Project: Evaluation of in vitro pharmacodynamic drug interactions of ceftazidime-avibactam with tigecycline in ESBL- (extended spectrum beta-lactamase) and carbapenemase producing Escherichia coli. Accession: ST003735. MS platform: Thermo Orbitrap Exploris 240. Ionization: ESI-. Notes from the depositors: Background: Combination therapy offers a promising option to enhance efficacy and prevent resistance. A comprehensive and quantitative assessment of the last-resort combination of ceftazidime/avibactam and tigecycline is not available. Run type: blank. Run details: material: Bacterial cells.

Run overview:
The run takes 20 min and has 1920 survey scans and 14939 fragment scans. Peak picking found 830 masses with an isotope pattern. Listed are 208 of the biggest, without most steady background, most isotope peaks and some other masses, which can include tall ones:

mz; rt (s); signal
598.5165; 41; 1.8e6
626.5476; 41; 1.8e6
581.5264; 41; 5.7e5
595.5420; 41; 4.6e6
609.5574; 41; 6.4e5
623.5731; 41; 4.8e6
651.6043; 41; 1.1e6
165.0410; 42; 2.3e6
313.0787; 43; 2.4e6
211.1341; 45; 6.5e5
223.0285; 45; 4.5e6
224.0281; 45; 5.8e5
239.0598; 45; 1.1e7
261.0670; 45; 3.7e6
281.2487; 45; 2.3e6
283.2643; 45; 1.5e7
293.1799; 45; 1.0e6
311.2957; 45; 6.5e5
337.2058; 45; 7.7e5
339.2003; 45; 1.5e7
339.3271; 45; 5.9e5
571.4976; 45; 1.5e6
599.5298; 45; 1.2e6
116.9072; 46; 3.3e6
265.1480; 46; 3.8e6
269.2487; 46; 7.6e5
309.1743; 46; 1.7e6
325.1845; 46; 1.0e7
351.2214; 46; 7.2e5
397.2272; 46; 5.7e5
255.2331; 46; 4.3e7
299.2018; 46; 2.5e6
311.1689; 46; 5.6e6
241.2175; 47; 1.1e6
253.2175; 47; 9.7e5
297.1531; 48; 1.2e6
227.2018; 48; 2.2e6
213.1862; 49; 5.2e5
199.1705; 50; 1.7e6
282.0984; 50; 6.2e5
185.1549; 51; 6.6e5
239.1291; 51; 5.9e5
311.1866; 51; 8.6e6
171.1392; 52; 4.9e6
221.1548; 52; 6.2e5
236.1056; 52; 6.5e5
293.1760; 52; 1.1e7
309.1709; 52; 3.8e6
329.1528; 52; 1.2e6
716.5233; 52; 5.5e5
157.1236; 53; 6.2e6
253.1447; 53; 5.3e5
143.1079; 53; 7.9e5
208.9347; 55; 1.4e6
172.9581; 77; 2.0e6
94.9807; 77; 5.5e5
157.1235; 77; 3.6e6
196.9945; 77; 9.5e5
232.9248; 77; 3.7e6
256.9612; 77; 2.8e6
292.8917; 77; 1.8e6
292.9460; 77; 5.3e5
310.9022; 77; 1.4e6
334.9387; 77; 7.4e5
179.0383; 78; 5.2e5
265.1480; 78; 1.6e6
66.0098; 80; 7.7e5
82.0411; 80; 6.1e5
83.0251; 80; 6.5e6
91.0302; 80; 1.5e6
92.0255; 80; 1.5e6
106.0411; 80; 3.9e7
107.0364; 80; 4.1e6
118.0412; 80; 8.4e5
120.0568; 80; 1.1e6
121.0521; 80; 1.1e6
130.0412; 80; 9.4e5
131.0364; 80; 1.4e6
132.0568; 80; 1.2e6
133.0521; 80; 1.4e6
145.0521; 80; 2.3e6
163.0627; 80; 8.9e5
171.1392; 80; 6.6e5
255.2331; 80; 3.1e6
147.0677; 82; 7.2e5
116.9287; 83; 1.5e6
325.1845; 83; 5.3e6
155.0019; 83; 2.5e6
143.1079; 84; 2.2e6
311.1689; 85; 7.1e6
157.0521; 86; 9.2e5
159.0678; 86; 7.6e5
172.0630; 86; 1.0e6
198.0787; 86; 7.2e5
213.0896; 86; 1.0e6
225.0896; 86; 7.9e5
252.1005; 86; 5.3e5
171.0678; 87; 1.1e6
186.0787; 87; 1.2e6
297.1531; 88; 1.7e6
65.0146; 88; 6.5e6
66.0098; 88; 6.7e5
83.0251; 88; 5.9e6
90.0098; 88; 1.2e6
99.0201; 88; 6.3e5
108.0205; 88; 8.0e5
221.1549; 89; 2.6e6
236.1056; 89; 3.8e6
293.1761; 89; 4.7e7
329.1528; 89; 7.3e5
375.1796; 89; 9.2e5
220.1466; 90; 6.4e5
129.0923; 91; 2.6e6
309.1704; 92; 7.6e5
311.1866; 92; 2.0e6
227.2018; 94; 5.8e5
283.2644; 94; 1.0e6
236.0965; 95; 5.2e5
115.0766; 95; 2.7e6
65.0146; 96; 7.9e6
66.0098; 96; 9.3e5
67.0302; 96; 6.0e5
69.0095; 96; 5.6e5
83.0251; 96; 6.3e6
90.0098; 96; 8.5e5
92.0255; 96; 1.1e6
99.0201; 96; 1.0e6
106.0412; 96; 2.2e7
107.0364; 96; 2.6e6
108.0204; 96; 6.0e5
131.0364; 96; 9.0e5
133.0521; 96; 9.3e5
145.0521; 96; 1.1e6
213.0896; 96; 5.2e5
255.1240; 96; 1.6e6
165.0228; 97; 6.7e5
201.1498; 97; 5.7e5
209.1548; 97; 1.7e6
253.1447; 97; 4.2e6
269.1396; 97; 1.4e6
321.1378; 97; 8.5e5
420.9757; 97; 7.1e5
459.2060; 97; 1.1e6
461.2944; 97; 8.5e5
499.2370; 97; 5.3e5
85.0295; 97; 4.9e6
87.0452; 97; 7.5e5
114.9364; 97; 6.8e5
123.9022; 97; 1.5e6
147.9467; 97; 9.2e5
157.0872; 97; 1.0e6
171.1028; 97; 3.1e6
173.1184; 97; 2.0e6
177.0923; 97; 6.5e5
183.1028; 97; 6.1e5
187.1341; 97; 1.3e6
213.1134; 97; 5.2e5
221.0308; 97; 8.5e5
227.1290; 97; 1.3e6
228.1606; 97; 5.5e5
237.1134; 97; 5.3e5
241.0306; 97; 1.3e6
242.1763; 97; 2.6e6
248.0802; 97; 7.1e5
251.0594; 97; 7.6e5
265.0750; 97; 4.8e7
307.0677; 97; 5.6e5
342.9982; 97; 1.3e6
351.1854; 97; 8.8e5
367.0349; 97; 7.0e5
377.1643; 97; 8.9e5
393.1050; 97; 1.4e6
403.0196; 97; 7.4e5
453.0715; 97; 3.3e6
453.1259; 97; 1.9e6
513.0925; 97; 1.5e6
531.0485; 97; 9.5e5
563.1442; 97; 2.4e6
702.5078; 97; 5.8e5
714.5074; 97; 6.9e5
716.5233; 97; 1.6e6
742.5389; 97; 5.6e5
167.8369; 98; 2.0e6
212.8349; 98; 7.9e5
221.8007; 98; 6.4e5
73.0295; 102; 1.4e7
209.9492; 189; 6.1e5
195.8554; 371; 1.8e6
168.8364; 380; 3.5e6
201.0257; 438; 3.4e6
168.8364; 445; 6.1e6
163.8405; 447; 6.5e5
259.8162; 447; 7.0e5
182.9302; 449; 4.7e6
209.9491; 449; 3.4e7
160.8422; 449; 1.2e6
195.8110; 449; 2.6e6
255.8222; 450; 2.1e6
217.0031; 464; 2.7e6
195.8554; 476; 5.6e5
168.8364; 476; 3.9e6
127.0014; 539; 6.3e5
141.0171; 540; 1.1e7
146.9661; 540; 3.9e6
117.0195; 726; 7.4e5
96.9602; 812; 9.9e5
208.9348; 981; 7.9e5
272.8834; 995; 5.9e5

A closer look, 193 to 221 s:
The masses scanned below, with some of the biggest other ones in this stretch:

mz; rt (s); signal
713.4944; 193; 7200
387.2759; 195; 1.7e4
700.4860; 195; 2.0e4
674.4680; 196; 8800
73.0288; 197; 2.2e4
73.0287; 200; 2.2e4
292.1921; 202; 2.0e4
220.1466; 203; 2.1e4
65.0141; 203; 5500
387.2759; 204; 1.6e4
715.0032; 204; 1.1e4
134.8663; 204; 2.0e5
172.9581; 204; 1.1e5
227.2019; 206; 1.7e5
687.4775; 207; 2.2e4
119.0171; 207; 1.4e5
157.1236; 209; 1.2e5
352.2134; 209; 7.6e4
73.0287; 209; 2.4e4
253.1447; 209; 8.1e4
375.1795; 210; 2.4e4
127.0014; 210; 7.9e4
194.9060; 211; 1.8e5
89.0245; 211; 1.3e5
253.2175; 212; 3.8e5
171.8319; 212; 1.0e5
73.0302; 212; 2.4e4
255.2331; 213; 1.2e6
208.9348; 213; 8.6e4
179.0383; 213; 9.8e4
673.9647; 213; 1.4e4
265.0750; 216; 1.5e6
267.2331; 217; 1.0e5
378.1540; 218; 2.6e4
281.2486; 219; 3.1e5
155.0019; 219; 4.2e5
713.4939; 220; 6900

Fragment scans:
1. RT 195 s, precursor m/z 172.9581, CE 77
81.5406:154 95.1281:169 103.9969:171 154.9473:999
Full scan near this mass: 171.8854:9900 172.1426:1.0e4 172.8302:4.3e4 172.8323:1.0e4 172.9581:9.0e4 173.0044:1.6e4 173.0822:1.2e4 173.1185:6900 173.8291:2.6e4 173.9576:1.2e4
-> Best ion formula, uncertain: C2H5O5S2-. A better scan would help confirm this. The spectrum may be mixed.

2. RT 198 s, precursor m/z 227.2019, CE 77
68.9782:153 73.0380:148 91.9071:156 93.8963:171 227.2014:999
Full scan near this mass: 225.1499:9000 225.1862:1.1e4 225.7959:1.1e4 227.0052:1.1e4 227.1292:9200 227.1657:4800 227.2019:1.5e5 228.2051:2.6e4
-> Composition C14H27O2-; not identified further. A better scan would help confirm this.

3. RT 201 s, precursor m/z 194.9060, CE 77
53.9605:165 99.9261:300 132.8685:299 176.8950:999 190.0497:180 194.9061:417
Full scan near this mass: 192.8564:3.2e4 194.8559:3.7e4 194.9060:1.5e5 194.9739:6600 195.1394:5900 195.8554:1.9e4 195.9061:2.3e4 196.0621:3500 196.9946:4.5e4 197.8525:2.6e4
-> Likely inorganic or metal-containing ion. A better scan would help confirm this.

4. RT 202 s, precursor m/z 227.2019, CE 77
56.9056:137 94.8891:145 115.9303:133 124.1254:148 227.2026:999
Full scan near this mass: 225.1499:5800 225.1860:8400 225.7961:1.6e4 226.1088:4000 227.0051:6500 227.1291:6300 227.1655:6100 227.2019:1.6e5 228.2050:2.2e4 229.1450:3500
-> Composition C14H27O2-; not identified further. A better scan would help confirm this.

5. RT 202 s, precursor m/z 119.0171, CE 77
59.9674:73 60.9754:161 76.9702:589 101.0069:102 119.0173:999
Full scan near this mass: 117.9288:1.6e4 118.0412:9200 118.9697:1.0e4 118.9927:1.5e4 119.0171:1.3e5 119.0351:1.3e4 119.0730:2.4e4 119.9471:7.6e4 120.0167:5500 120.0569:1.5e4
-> Assigned product ions: 101.0069 C4H5OS-, 76.9702 CHO2S-, 60.9754 CHOS-. Best ion formula, uncertain: C4H7O2S-. Class: Sulfonyls.

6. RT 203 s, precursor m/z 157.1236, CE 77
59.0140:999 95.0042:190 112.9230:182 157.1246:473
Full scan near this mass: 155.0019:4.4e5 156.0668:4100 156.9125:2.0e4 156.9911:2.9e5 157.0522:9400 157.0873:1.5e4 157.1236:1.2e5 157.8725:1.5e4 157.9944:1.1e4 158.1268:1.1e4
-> Best ion formula, uncertain: C9H17O2-. The spectrum may be mixed.
Structure candidates for C9H18O2 [M-H]-, most likely first:
Heptyl acetate, CCCCCCCOC(C)=O 25%
something else 75%

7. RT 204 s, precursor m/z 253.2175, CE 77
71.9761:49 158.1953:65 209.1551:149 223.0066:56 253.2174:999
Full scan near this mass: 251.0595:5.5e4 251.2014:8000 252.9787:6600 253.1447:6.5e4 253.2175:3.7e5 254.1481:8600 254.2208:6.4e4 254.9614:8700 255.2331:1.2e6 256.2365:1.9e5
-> C16H29O2-; most likely C16H30O2 as [M-H]-. No structure assigned.

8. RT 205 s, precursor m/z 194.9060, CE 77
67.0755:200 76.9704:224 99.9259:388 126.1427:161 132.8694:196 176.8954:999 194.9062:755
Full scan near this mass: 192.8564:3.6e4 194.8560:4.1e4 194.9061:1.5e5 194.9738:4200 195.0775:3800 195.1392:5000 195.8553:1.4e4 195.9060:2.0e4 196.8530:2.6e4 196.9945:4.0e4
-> Likely inorganic or metal-containing ion.

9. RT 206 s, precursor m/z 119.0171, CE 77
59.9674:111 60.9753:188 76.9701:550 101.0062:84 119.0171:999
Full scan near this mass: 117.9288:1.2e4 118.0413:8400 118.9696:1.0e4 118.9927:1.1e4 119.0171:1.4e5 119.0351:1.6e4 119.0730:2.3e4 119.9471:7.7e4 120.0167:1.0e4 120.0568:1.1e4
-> Assigned product ions: 76.9701 CHO2S-, 60.9753 CHOS-. Best ion formula, uncertain: C4H7O2S-. Class: Sulfonyls.

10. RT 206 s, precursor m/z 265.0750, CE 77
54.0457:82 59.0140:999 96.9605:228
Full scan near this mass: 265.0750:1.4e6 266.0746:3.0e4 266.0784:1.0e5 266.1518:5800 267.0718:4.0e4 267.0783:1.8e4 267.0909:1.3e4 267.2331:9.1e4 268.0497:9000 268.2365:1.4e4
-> Peaks explained: 96.9605 HO4S-, 59.0140 C2H3O2-. Best ion formula, uncertain: C10H17O6S-.

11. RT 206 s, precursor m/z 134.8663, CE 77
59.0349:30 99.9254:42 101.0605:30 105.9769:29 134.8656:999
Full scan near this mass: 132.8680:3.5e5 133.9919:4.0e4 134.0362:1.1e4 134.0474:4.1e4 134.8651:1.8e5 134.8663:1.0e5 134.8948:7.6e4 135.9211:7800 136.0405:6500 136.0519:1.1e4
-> Likely inorganic or metal-containing ion. A better scan would help confirm this. The spectrum may be mixed.

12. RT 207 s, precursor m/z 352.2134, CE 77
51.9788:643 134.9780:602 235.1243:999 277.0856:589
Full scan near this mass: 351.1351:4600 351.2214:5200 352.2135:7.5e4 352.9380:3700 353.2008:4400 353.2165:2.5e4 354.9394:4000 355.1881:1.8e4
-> Best ion formula, uncertain: C19H30NO5-. A better scan would help confirm this. Some main peaks are unassigned, so the spectrum may be mixed.

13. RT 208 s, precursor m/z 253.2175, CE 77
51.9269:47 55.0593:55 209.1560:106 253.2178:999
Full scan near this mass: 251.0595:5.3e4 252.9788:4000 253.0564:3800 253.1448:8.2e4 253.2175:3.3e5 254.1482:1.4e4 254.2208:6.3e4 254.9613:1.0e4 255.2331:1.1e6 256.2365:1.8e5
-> Composition C16H29O2-; not identified further. A better scan would help confirm this.

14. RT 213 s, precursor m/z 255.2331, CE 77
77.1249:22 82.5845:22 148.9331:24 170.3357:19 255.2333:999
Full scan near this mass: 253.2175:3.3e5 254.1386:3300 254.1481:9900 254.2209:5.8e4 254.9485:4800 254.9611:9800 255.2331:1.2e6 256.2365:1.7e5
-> Composition C16H31O2-; not identified further. A better scan would help confirm this.

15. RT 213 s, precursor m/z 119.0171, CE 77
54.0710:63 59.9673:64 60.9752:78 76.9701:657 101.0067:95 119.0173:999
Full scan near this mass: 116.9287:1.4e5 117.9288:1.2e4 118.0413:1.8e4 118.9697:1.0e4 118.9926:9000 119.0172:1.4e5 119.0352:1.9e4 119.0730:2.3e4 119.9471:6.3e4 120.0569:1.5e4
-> Fragments: 101.0067 C4H5OS-, 76.9701 CHO2S-. Best ion formula, uncertain: C4H7O2S-. Class: Sulfonyls.

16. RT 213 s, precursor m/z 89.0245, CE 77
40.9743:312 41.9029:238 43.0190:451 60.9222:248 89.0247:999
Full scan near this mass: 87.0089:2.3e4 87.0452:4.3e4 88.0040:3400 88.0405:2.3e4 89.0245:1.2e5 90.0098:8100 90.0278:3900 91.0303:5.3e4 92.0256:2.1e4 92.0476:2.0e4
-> Best ion formula, uncertain: C3H5O3-.

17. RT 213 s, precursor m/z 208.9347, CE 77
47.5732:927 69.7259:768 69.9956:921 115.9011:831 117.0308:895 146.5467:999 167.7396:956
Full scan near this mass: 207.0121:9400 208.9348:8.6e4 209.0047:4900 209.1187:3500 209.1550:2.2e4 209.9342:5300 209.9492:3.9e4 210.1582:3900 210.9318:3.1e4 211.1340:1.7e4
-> Best ion formula, uncertain: C2H6ClO5S2-. Another ion of the same compound would help confirm this. Some main peaks are unassigned, so the spectrum may be mixed.

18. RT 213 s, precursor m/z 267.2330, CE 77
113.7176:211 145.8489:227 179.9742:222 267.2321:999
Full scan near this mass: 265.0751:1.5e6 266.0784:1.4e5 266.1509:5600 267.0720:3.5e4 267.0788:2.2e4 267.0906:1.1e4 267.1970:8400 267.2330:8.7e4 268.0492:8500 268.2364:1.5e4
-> Best ion formula, uncertain: C17H31O2-. A better scan would help confirm this.

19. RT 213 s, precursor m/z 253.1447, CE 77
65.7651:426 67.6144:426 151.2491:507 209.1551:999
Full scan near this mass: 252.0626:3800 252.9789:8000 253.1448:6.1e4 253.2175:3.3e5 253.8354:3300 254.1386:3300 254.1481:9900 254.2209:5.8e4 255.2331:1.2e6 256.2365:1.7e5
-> Composition C14H21O4-; not identified further. A better scan would help confirm this. The spectrum may be mixed.

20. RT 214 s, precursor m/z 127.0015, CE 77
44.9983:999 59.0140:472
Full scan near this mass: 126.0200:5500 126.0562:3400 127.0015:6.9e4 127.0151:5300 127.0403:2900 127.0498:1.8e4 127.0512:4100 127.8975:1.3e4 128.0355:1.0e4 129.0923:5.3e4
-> Probably not a sample metabolite as such: salt cluster ion, C3H4O4Na-.

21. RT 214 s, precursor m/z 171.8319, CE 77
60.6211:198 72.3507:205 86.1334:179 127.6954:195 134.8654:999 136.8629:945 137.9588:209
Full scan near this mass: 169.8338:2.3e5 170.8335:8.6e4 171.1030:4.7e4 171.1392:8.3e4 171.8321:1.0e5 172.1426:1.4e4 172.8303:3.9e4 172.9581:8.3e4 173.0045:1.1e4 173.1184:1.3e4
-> Likely inorganic or metal-containing ion. A better scan would help confirm this.

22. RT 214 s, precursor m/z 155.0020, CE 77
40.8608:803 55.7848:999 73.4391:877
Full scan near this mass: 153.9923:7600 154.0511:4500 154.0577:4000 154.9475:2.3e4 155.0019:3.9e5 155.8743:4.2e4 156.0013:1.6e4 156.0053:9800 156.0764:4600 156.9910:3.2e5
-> Best ion formula, uncertain: C3H7O5S-. A better scan would help confirm this. Some main peaks are unassigned, so the spectrum may be mixed.

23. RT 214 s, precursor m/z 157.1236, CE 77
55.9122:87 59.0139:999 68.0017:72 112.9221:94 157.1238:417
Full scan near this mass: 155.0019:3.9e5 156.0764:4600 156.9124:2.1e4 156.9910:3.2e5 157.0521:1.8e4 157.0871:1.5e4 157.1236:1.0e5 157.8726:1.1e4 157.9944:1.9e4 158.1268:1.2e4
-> Best ion formula, uncertain: C9H17O2-. The spectrum may be mixed.
Structure candidates for C9H18O2 [M-H]-, most likely first:
Heptyl acetate, CCCCCCCOC(C)=O 25%
something else 75%

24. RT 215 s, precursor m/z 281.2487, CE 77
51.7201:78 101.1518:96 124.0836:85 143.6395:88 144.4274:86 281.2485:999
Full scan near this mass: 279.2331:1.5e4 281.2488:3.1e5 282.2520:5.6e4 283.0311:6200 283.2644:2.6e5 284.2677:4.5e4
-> Composition C18H33O2-; not identified further. A better scan would help confirm this.

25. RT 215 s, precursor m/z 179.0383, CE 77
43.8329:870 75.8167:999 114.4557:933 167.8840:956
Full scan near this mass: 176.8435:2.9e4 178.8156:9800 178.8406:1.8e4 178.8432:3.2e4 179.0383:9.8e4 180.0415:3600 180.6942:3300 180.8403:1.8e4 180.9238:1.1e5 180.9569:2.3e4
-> Best ion formula, uncertain: C6H11O4S-. Another ion of the same compound would help confirm this. Some main peaks are unassigned, so the spectrum may be mixed.

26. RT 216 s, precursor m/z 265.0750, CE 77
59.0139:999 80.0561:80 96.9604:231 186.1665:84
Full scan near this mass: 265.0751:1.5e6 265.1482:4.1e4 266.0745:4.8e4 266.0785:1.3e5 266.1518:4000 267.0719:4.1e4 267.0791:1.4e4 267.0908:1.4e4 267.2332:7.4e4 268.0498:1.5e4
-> Composition C10H17O6S-; not identified further. A better scan would help confirm this.

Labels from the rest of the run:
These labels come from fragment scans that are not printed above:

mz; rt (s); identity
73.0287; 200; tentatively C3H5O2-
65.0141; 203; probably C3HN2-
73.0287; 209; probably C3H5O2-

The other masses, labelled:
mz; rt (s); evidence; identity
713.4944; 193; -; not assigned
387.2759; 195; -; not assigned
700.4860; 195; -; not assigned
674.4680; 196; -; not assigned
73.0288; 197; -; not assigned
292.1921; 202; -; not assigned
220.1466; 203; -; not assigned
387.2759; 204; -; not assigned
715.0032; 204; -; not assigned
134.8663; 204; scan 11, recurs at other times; probably an inorganic or metal-containing ion (perhaps background, or a peak's tail)
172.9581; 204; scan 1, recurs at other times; tentatively C2H5O5S2- (the spectrum may be mixed) (perhaps background, or a peak's tail)
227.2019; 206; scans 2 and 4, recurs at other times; probably C14H27O2- (perhaps background, or a peak's tail)
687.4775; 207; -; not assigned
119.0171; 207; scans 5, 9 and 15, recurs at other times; tentatively C4H7O2S- (perhaps background, or a peak's tail)
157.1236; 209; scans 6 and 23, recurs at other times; tentatively C9H17O2- (the spectrum may be mixed) (perhaps background, or a peak's tail)
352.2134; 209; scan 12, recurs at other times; tentatively C19H30NO5- (the spectrum may be mixed) (perhaps background, or a peak's tail)
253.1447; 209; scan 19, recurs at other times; probably C14H21O4- (the spectrum may be mixed) (perhaps background, or a peak's tail)
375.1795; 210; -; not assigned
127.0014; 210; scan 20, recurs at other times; probably a salt cluster ion (perhaps background, or a peak's tail)
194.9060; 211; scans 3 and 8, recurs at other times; probably an inorganic or metal-containing ion (perhaps background, or a peak's tail)
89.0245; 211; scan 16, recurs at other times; tentatively C3H5O3- (perhaps background, or a peak's tail)
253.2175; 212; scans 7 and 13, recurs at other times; probably C16H30O2 [M-H]- (perhaps background, or a peak's tail)
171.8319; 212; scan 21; probably an inorganic or metal-containing ion
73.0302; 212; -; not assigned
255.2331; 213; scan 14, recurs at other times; probably C16H31O2- (perhaps background, or a peak's tail)
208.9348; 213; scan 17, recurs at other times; tentatively C2H6ClO5S2- (the spectrum may be mixed) (perhaps background, or a peak's tail)
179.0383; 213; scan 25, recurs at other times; tentatively C6H11O4S- (the spectrum may be mixed) (perhaps background, or a peak's tail)
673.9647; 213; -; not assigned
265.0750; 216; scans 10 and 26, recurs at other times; tentatively C10H17O6S- (perhaps background, or a peak's tail)
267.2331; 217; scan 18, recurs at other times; tentatively C17H31O2- (perhaps background, or a peak's tail)
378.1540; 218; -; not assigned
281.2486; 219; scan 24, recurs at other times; probably C18H33O2- (perhaps background, or a peak's tail)
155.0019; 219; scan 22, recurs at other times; tentatively C3H7O5S- (the spectrum may be mixed) (perhaps background, or a peak's tail)
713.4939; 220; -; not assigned